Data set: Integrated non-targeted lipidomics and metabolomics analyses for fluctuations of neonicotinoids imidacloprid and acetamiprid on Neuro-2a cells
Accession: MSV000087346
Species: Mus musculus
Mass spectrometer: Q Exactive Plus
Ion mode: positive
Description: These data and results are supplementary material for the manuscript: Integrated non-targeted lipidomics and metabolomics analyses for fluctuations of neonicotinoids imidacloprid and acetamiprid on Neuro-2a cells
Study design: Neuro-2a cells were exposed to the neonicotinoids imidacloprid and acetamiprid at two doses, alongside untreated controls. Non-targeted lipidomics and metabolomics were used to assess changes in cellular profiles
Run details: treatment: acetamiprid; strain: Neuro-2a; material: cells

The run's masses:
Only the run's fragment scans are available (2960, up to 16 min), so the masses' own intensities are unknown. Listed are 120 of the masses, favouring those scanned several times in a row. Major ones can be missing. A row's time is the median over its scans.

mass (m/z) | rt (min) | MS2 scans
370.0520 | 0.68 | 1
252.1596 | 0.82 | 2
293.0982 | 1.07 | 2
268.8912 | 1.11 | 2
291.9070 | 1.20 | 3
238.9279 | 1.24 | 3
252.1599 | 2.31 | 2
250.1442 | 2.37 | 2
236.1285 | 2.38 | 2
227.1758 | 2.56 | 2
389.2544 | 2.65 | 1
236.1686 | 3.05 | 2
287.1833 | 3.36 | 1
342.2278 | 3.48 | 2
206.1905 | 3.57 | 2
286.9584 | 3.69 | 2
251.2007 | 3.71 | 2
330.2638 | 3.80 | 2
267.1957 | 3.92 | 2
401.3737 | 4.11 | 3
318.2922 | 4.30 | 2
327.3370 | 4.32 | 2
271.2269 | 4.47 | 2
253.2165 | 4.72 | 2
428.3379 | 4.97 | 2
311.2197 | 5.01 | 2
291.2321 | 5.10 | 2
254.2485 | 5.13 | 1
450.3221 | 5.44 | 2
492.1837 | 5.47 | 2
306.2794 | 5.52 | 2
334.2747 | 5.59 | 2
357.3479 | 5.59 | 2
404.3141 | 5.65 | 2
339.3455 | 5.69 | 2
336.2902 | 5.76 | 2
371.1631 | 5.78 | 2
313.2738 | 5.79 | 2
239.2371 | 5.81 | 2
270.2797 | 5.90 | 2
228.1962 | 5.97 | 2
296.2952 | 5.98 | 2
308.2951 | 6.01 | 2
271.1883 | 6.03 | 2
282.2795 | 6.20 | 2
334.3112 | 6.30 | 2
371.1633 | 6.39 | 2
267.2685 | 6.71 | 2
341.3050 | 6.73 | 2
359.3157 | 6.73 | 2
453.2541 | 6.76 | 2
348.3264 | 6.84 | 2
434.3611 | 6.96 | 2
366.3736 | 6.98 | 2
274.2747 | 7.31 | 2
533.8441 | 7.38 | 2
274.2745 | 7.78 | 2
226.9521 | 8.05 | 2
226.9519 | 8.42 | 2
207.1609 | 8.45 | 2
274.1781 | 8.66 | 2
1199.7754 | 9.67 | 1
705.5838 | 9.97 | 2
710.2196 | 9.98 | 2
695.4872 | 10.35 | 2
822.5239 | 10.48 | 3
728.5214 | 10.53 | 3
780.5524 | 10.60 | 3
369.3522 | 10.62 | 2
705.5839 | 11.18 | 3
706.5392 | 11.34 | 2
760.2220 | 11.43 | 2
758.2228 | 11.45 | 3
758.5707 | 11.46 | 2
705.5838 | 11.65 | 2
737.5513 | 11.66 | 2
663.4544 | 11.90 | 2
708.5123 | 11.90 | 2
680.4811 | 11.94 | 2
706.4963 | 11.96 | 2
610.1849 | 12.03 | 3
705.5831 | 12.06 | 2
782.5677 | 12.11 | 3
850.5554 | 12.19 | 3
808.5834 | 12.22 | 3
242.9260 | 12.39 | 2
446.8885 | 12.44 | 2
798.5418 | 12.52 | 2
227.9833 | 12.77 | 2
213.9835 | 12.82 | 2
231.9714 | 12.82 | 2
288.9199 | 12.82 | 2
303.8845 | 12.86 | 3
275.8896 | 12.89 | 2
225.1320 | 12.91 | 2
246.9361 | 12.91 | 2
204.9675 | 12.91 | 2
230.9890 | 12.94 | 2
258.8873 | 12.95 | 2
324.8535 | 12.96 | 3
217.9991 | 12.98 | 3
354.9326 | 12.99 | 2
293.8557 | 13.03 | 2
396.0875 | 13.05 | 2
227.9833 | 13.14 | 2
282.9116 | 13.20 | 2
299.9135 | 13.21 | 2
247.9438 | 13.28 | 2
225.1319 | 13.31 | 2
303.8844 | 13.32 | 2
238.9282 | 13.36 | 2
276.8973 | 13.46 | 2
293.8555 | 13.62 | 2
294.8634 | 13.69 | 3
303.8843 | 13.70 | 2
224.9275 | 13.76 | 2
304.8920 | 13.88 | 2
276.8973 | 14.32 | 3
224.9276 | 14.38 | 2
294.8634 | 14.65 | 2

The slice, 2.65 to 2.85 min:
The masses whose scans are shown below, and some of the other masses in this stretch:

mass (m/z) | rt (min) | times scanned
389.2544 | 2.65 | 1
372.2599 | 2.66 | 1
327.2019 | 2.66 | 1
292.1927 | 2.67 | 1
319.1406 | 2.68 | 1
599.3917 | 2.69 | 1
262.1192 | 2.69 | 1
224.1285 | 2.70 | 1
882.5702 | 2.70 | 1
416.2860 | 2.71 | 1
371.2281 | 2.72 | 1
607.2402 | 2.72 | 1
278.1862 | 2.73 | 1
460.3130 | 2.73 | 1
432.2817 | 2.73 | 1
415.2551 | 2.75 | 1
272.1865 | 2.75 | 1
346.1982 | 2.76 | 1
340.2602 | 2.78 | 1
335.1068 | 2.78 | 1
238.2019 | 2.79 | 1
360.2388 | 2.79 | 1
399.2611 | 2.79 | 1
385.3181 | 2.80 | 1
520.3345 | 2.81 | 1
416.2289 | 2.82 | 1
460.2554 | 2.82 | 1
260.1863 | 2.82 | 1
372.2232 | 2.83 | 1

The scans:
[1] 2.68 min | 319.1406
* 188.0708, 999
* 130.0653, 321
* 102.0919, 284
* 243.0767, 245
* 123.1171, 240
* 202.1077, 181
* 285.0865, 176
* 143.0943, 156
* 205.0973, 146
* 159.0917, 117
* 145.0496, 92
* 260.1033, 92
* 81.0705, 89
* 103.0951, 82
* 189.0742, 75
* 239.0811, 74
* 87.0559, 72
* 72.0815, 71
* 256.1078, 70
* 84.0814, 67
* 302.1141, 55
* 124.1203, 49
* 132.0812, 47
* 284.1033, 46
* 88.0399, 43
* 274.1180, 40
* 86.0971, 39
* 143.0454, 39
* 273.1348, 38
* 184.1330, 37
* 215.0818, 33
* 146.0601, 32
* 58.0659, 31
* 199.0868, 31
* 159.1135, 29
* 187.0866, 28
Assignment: Tentatively Asn-Trp, NC(=O)CC(N)C(=O)NC(Cc1c[nH]c2ccccc12)C(=O)O or a related isomer (C15H18N4O4, [M+H]+). Class: Carboxylic acids and derivatives.
Annotated peaks:
m/z 302.1141 C15H16N3O4+ loss of NH3
m/z 284.1033 C15H14N3O3+ loss of H2O + NH3
m/z 260.1033 C13H14N3O3+ loss of C2H5NO
m/z 243.0767 C13H11N2O3+ loss of C2H8N2O
m/z 205.0973 C11H13N2O2+
m/z 202.1077 C9H16NO4+
m/z 188.0708 C11H10NO2+
m/z 159.0917 C10H11N2+
m/z 145.0496 C6H9O4+
m/z 143.0943 C5H11N4O+
m/z 132.0812 C9H10N+
m/z 130.0653 C9H8N+
m/z 123.1171 C9H15+
m/z 102.0919 C5H12NO+
m/z 88.0399 C3H6NO2+
m/z 87.0559 C3H7N2O+
m/z 84.0814 C5H10N+
m/z 81.0705 C6H9+
m/z 72.0815 C4H10N+

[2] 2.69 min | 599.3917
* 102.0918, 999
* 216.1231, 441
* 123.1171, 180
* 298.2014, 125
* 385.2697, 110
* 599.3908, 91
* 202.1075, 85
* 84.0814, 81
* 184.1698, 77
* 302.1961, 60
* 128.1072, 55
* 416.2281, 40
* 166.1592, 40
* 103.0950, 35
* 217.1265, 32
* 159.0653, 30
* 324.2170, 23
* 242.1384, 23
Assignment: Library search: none. Formula candidates: C31H55N2O9+, score 0.14. Small ions: 123.1171 C9H15+, 102.0918 C5H12NO+, 84.0814 C5H10N+.

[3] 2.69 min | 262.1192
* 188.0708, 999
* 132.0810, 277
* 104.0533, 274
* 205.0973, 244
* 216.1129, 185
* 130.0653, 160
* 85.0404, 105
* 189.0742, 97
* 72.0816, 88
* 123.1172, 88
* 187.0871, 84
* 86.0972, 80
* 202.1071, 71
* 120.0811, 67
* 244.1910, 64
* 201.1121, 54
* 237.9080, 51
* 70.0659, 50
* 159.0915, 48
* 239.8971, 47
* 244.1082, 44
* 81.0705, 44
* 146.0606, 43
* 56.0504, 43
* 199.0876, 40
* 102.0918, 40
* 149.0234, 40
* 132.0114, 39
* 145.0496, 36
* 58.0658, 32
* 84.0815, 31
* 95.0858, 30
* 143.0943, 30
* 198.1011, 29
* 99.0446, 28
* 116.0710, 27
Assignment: [M+H]+ of C13H15N3O3; probably Glycyl-tryptophan, NCC(=O)NC(Cc1c[nH]c2ccccc12)C(=O)O or a near isomer. Class: Carboxylic acids and derivatives.
Annotated peaks:
m/z 244.1082 C13H14N3O2+ loss of H2O
m/z 205.0973 C11H13N2O2+ loss of C2H3NO
m/z 199.0876 C12H11N2O+ loss of CH5NO2
m/z 188.0708 C11H10NO2+ loss of C2H6N2O
m/z 187.0871 C11H11N2O+ loss of C2H5NO2
m/z 159.0915 C10H11N2+
m/z 146.0606 C9H8NO+
m/z 132.0810 C9H10N+
m/z 130.0653 C9H8N+
m/z 120.0811 C8H10N+
m/z 86.0972 C5H12N+
m/z 85.0404 C3H5N2O+
m/z 81.0705 C6H9+
m/z 72.0816 C4H10N+
m/z 70.0659 C4H8N+
m/z 56.0504 C3H6N+

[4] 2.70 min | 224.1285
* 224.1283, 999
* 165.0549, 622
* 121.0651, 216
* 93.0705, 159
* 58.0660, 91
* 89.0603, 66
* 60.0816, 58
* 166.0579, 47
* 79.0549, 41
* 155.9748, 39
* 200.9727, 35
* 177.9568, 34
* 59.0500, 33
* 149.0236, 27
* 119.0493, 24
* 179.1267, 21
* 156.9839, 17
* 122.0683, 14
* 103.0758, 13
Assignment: Composition C12H18NO3+; not identified further.
Annotated peaks:
m/z 224.1283 C12H18NO3+ precursor
m/z 165.0549 C9H9O3+ loss of C3H9N
m/z 121.0651 C8H9O+
m/z 93.0705 C7H9+
m/z 79.0549 C6H7+
m/z 60.0816 C3H10N+
m/z 59.0500 C3H7O+
m/z 58.0660 C3H8N+

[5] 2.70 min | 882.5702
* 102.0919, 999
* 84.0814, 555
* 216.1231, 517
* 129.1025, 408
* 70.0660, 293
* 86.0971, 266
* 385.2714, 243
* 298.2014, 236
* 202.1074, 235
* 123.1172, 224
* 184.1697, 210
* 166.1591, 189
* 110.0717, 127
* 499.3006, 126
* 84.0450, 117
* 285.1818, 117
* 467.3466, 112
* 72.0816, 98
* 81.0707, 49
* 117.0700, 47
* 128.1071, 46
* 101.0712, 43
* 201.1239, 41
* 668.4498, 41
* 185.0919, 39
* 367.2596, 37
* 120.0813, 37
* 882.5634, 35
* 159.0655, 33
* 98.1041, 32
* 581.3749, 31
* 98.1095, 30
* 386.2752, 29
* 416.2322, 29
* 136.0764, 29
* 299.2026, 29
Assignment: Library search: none. Formula: undetermined. Small ions: 166.1591 C11H20N+, 123.1172 C9H15+, 110.0717 C5H8N3+, 102.0919 C5H12NO+, 86.0971 C5H12N+, 84.0814 C5H10N+, 84.0450 C4H6NO+, 72.0816 C4H10N+, 70.0660 C4H8N+. Commonly read as 86.0971 (leucine or isoleucine immonium), 84.0814 (lysine or pipecolate immonium), 70.0660 (proline immonium), though other structures fit.

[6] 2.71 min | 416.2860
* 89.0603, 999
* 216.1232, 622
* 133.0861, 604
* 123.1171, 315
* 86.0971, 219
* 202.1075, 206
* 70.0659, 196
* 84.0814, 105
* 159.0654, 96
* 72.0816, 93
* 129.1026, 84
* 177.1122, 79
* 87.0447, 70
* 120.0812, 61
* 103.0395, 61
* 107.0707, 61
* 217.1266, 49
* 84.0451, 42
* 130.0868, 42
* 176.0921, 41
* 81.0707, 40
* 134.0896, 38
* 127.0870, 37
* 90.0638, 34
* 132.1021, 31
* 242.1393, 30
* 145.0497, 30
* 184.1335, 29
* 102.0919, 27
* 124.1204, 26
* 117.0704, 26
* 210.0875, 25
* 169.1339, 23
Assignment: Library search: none. Formula: undetermined. Small ions: 129.1026 C6H13N2O+, 123.1171 C9H15+, 120.0812 C8H10N+, 107.0707 C4H11O3+, 103.0395 C4H7O3+, 89.0603 C4H9O2+, 87.0447 C4H7O2+, 86.0971 C5H12N+, 84.0814 C5H10N+, 72.0816 C4H10N+, 70.0659 C4H8N+. Commonly read as 89.0603 (polyethylene glycol unit), 86.0971 (leucine or isoleucine immonium), 70.0659 (proline immonium), though other structures fit.

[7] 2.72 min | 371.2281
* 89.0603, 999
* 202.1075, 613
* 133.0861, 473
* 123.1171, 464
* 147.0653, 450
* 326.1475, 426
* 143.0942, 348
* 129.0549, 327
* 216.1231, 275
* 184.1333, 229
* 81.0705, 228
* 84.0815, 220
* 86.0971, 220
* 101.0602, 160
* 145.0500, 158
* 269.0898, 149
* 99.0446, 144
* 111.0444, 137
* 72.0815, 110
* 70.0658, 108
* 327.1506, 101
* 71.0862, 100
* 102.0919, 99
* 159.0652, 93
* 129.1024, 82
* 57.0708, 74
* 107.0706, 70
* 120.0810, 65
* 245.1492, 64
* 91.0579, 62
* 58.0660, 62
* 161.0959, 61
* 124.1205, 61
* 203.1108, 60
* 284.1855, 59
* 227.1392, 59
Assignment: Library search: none. Formula: undetermined. Small ions: 123.1171 C9H15+, 120.0810 C8H10N+, 111.0444 C6H7O2+, 107.0706 C4H11O3+, 102.0919 C5H12NO+, 101.0602 C5H9O2+, 99.0446 C5H7O2+, 89.0603 C4H9O2+, 86.0971 C5H12N+, 84.0815 C5H10N+, 81.0705 C6H9+, 72.0815 C4H10N+, 71.0862 C5H11+, 70.0658 C4H8N+, 58.0660 C3H8N+, 57.0708 C4H9+. Commonly read as 89.0603 (polyethylene glycol unit), 86.0971 (leucine or isoleucine immonium), 84.0815 (lysine or pipecolate immonium), though other structures fit.

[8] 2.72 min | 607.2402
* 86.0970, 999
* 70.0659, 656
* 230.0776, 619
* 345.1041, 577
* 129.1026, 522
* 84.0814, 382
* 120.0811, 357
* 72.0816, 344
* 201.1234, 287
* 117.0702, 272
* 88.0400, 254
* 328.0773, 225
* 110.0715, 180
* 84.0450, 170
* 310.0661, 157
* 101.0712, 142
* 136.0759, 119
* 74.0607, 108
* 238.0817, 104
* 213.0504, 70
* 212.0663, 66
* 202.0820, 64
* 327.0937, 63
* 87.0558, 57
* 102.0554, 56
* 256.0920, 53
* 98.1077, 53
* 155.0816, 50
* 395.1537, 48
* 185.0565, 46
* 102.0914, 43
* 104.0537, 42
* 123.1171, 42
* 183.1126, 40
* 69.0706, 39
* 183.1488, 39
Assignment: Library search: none. Formula: undetermined. Small ions: 129.1026 C6H13N2O+, 120.0811 C8H10N+, 117.0702 C9H9+, 110.0715 C5H8N3+, 102.0554 C4H8NO2+, 101.0712 C4H9N2O+, 88.0400 C3H6NO2+, 87.0558 C3H7N2O+, 86.0970 C5H12N+, 84.0814 C5H10N+, 84.0450 C4H6NO+, 74.0607 C3H8NO+, 72.0816 C4H10N+, 70.0659 C4H8N+. Commonly read as 120.0811 (phenylalanine immonium), 110.0715 (histidine immonium), 86.0970 (leucine or isoleucine immonium), though other structures fit.

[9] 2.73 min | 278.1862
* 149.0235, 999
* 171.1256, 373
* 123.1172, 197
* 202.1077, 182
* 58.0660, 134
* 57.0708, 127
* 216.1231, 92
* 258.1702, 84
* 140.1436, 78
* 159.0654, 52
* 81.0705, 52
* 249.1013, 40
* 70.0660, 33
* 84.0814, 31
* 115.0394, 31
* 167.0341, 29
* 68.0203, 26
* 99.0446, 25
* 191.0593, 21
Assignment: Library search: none. Formula: undetermined. Small ions: 140.1436 C9H18N+, 123.1172 C9H15+, 81.0705 C6H9+, 58.0660 C3H8N+, 57.0708 C4H9+.

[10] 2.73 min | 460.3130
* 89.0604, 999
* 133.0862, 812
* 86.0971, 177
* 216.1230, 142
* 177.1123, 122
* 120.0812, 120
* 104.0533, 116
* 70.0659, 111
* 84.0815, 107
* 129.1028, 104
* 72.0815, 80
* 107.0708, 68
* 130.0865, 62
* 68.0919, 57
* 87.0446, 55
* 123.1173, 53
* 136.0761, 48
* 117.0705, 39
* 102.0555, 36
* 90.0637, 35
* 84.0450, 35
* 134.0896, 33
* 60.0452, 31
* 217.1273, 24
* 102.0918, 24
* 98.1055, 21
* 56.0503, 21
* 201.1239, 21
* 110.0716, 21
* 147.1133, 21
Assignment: Ion C20H46NO10+, likely [M+NH4]+ of C20H42O10; structure open. Class: Organooxygen compounds.
Annotated peaks:
m/z 216.1230 C10H18NO4+
m/z 177.1123 C8H17O4+
m/z 133.0862 C6H13O3+
m/z 123.1173 C9H15+
m/z 107.0708 C4H11O3+
m/z 89.0604 C4H9O2+
m/z 87.0446 C4H7O2+

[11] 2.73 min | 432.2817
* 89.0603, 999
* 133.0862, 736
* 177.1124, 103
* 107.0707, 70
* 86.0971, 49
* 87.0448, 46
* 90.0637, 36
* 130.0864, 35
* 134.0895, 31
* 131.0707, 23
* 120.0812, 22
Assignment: Likely Nonaethylene glycol, OCCOCCOCCOCCOCCOCCOCCOCCOCCO (C18H38O10, [M+NH4]+). Class: Organooxygen compounds.
Possible structures for C18H38O10 [M+NH4]+ (probability):
Nonaethylene glycol, OCCOCCOCCOCCOCCOCCOCCOCCOCCO: 85%
other: 15%
Annotated peaks:
m/z 177.1124 C8H17O4+ (piece *CCOCCOCCOCCO)
m/z 133.0862 C6H13O3+ (piece *CCOCCOCCO)
m/z 107.0707 C4H11O3+ (piece *OCCOCCO)
m/z 89.0603 C4H9O2+ (piece *CCOCCO)
m/z 87.0448 C4H7O2+

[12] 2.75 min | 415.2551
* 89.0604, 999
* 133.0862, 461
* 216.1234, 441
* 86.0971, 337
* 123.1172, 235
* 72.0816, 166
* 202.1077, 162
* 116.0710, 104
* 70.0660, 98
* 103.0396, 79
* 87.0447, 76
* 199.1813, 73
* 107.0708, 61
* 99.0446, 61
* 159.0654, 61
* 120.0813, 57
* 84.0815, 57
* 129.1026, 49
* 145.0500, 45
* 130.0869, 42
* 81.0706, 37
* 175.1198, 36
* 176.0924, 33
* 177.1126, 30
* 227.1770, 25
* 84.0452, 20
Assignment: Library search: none. Formula candidates: C19H35N4O6+, score 0.24. Small ions: 123.1172 C9H15+, 120.0813 C8H10N+, 116.0710 C5H10NO2+, 107.0708 C4H11O3+, 103.0396 C4H7O3+, 99.0446 C5H7O2+, 89.0604 C4H9O2+, 87.0447 C4H7O2+, 86.0971 C5H12N+, 84.0815 C5H10N+, 72.0816 C4H10N+, 70.0660 C4H8N+. Commonly read as 89.0604 (polyethylene glycol unit), 86.0971 (leucine or isoleucine immonium), though other structures fit.

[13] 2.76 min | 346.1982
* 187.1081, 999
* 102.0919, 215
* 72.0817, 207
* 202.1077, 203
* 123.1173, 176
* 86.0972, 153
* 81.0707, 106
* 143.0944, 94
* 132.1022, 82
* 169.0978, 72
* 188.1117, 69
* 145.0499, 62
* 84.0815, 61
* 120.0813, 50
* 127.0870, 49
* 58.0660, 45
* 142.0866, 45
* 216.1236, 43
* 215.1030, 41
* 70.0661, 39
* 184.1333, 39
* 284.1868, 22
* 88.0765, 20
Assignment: Tentative composition C15H28N3O6+. The call may need more than this one scan.
Annotated peaks:
m/z 216.1236 C10H18NO4+
m/z 215.1030 C9H15N2O4+
m/z 202.1077 C9H16NO4+
m/z 187.1081 C8H15N2O3+
m/z 169.0978 C8H13N2O2+
m/z 145.0499 C6H9O4+
m/z 142.0866 C7H12NO2+
m/z 132.1022 C6H14NO2+
m/z 127.0870 C6H11N2O+
m/z 123.1173 C9H15+
m/z 120.0813 C8H10N+
m/z 102.0919 C5H12NO+
m/z 86.0972 C5H12N+
m/z 84.0815 C5H10N+
m/z 81.0707 C6H9+
m/z 72.0817 C4H10N+
m/z 58.0660 C3H8N+

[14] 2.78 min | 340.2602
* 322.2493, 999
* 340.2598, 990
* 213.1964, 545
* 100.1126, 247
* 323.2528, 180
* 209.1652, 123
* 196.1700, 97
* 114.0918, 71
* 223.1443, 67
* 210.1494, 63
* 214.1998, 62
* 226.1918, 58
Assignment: Composition C18H34N3O3+; not identified further.
Annotated peaks:
m/z 340.2598 C18H34N3O3+ precursor
m/z 322.2493 C18H32N3O2+ loss of H2O
m/z 226.1918 C12H24N3O+
m/z 223.1443 C12H19N2O2+
m/z 213.1964 C12H25N2O+
m/z 210.1494 C12H20NO2+
m/z 209.1652 C12H21N2O+
m/z 196.1700 C12H22NO+
m/z 114.0918 C6H12NO+
m/z 100.1126 C6H14N+

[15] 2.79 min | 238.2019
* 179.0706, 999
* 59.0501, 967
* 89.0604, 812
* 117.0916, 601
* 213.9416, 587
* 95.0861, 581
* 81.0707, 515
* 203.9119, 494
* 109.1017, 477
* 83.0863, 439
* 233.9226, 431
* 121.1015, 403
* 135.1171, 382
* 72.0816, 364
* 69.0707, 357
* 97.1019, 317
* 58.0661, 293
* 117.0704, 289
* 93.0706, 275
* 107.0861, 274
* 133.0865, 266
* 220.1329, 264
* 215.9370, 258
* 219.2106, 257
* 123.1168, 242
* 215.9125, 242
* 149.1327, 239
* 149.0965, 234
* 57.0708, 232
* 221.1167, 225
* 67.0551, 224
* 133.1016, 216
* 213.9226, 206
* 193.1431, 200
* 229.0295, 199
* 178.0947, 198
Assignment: Tentative composition C11H28NO4+. The call may need more than this one scan.
Annotated peaks:
m/z 149.1327 C11H17+
m/z 135.1171 C10H15+
m/z 123.1168 C9H15+
m/z 121.1015 C9H13+
m/z 117.0916 C6H13O2+
m/z 109.1017 C8H13+
m/z 107.0861 C8H11+
m/z 97.1019 C7H13+
m/z 95.0861 C7H11+
m/z 93.0706 C7H9+
m/z 89.0604 C4H9O2+
m/z 83.0863 C6H11+
m/z 81.0707 C6H9+
m/z 69.0707 C5H9+
m/z 67.0551 C5H7+
m/z 59.0501 C3H7O+
m/z 57.0708 C4H9+

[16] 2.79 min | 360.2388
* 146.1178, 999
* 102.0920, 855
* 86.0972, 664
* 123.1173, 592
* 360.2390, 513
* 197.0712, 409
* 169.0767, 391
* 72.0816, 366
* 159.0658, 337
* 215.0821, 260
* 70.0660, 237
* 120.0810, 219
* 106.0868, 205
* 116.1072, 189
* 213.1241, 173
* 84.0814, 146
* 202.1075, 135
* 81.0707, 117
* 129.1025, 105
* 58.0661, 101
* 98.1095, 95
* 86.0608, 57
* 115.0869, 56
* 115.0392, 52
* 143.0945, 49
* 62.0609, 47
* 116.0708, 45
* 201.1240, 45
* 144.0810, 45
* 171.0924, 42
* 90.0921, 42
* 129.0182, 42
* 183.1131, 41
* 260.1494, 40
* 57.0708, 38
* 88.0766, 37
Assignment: Ion C18H34NO6+, likely [M+H]+ of C18H33NO6; structure open. A better scan would help confirm this.
Annotated peaks:
m/z 360.2390 C18H34NO6+ precursor
m/z 260.1494 C12H22NO5+
m/z 202.1075 C9H16NO4+
m/z 159.0658 C7H11O4+
m/z 146.1178 C7H16NO2+
m/z 144.0810 C10H10N+
m/z 129.0182 C5H5O4+
m/z 123.1173 C9H15+
m/z 120.0810 C8H10N+
m/z 116.1072 C6H14NO+
m/z 116.0708 C5H10NO2+
m/z 115.0392 C5H7O3+
m/z 106.0868 C4H12NO2+
m/z 102.0920 C5H12NO+
m/z 90.0921 C4H12NO+
m/z 86.0972 C5H12N+
m/z 86.0608 C4H8NO+
m/z 84.0814 C5H10N+
m/z 81.0707 C6H9+
m/z 72.0816 C4H10N+
m/z 70.0660 C4H8N+
m/z 62.0609 C2H8NO+
m/z 58.0661 C3H8N+

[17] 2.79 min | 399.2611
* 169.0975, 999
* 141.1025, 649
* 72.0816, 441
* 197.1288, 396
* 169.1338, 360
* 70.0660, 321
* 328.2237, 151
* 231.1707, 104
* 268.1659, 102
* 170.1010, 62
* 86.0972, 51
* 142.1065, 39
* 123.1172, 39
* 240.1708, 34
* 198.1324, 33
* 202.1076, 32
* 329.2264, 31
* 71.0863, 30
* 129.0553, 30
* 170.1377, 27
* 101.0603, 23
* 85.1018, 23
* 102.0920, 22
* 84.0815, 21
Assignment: Ion C19H35N4O5+, likely [M+H]+ of C19H34N4O5; structure open. Class: Polypeptides.
Possible structures for C19H34N4O5 [M+H]+ (probability):
CC(C)CC(NC(=O)C(NC(=O)C1CCCN1C(=O)C(C)N)C(C)C)C(=O)O (in silico): 10%
CCC(C)C(NC(=O)C(NC(=O)C1CCCN1C(=O)C(C)N)C(C)C)C(=O)O (in silico): 5%
other: 85%
Annotated peaks:
m/z 328.2237 C16H30N3O4+ loss of C3H5NO
m/z 268.1659 C13H22N3O3+
m/z 231.1707 C11H23N2O3+
m/z 197.1288 C10H17N2O2+
m/z 169.1338 C9H17N2O+
m/z 169.0975 C8H13N2O2+
m/z 141.1025 C7H13N2O+
m/z 86.0972 C5H12N+
m/z 72.0816 C4H10N+
m/z 70.0660 C4H8N+

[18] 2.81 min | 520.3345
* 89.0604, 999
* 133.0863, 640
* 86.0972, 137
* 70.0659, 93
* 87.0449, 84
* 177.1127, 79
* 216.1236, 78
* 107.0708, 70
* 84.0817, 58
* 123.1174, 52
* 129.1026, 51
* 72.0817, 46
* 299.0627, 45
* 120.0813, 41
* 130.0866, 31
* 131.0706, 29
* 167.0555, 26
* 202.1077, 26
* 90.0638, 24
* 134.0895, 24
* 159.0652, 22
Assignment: Composition C22H50NO12+; not identified further. Class: Organooxygen compounds.
Annotated peaks:
m/z 216.1236 C10H18NO4+
m/z 177.1127 C8H17O4+
m/z 133.0863 C6H13O3+
m/z 123.1174 C9H15+
m/z 107.0708 C4H11O3+
m/z 89.0604 C4H9O2+
m/z 87.0449 C4H7O2+

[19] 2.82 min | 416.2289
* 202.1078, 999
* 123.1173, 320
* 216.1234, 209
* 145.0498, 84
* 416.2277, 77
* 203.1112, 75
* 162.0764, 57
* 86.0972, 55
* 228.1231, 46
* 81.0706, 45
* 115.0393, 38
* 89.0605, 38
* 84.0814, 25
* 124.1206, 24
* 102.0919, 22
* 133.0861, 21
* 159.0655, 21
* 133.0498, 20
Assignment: Ion C20H34NO8+, likely [M+H]+ of C20H33NO8; structure open.
Possible structures for C20H33NO8 [M+H]+ (probability):
COC(=O)CCC(=O)OC1CC(C)(C)N(CCOC(=O)CCC(=O)O)C(C)(C)C1 (in silico): 21%
other: 79%
Annotated peaks:
m/z 416.2277 C20H34NO8+ precursor
m/z 228.1231 C11H18NO4+
m/z 216.1234 C10H18NO4+
m/z 202.1078 C9H16NO4+
m/z 162.0764 C6H12NO4+
m/z 145.0498 C6H9O4+
m/z 123.1173 C9H15+
m/z 86.0972 C5H12N+
m/z 81.0706 C6H9+

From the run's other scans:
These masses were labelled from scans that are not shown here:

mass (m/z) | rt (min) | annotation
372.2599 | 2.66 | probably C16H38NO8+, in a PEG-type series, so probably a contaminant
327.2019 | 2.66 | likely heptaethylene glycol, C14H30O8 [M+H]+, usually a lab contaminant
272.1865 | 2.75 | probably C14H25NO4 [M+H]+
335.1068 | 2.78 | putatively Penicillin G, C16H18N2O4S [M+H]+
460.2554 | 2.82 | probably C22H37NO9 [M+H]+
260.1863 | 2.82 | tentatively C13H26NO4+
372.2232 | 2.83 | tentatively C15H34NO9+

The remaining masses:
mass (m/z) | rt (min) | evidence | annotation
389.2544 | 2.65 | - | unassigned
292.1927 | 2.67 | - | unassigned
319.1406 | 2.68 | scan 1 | tentatively Asn-Trp or an isomer, C15H18N4O4 [M+H]+
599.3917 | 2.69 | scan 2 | unassigned
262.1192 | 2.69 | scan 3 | likely Glycyl-tryptophan or an isomer, C13H15N3O3 [M+H]+
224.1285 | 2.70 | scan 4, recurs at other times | C12H18NO3+ (perhaps background, or a peak's tail)
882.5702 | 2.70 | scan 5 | unassigned
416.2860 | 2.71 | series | likely an ethoxylated polymer, in a series 44.026 Da apart in neutral mass
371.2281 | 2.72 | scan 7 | unassigned
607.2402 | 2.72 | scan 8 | unassigned
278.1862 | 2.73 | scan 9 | unassigned
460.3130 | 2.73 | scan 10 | probably C20H42O10 [M+NH4]+, in a PEG-type series, so probably a contaminant
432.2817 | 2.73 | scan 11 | likely Nonaethylene glycol, C18H38O10 [M+NH4]+, usually a lab contaminant
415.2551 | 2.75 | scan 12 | unassigned
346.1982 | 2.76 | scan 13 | tentatively C15H28N3O6+
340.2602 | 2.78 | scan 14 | C18H34N3O3+
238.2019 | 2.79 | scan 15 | tentatively C11H28NO4+
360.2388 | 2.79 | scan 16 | probably C18H33NO6 [M+H]+
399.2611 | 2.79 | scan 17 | probably C19H34N4O5 [M+H]+
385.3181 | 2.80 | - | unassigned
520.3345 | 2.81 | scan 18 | C22H50NO12+
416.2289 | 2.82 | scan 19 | probably C20H33NO8 [M+H]+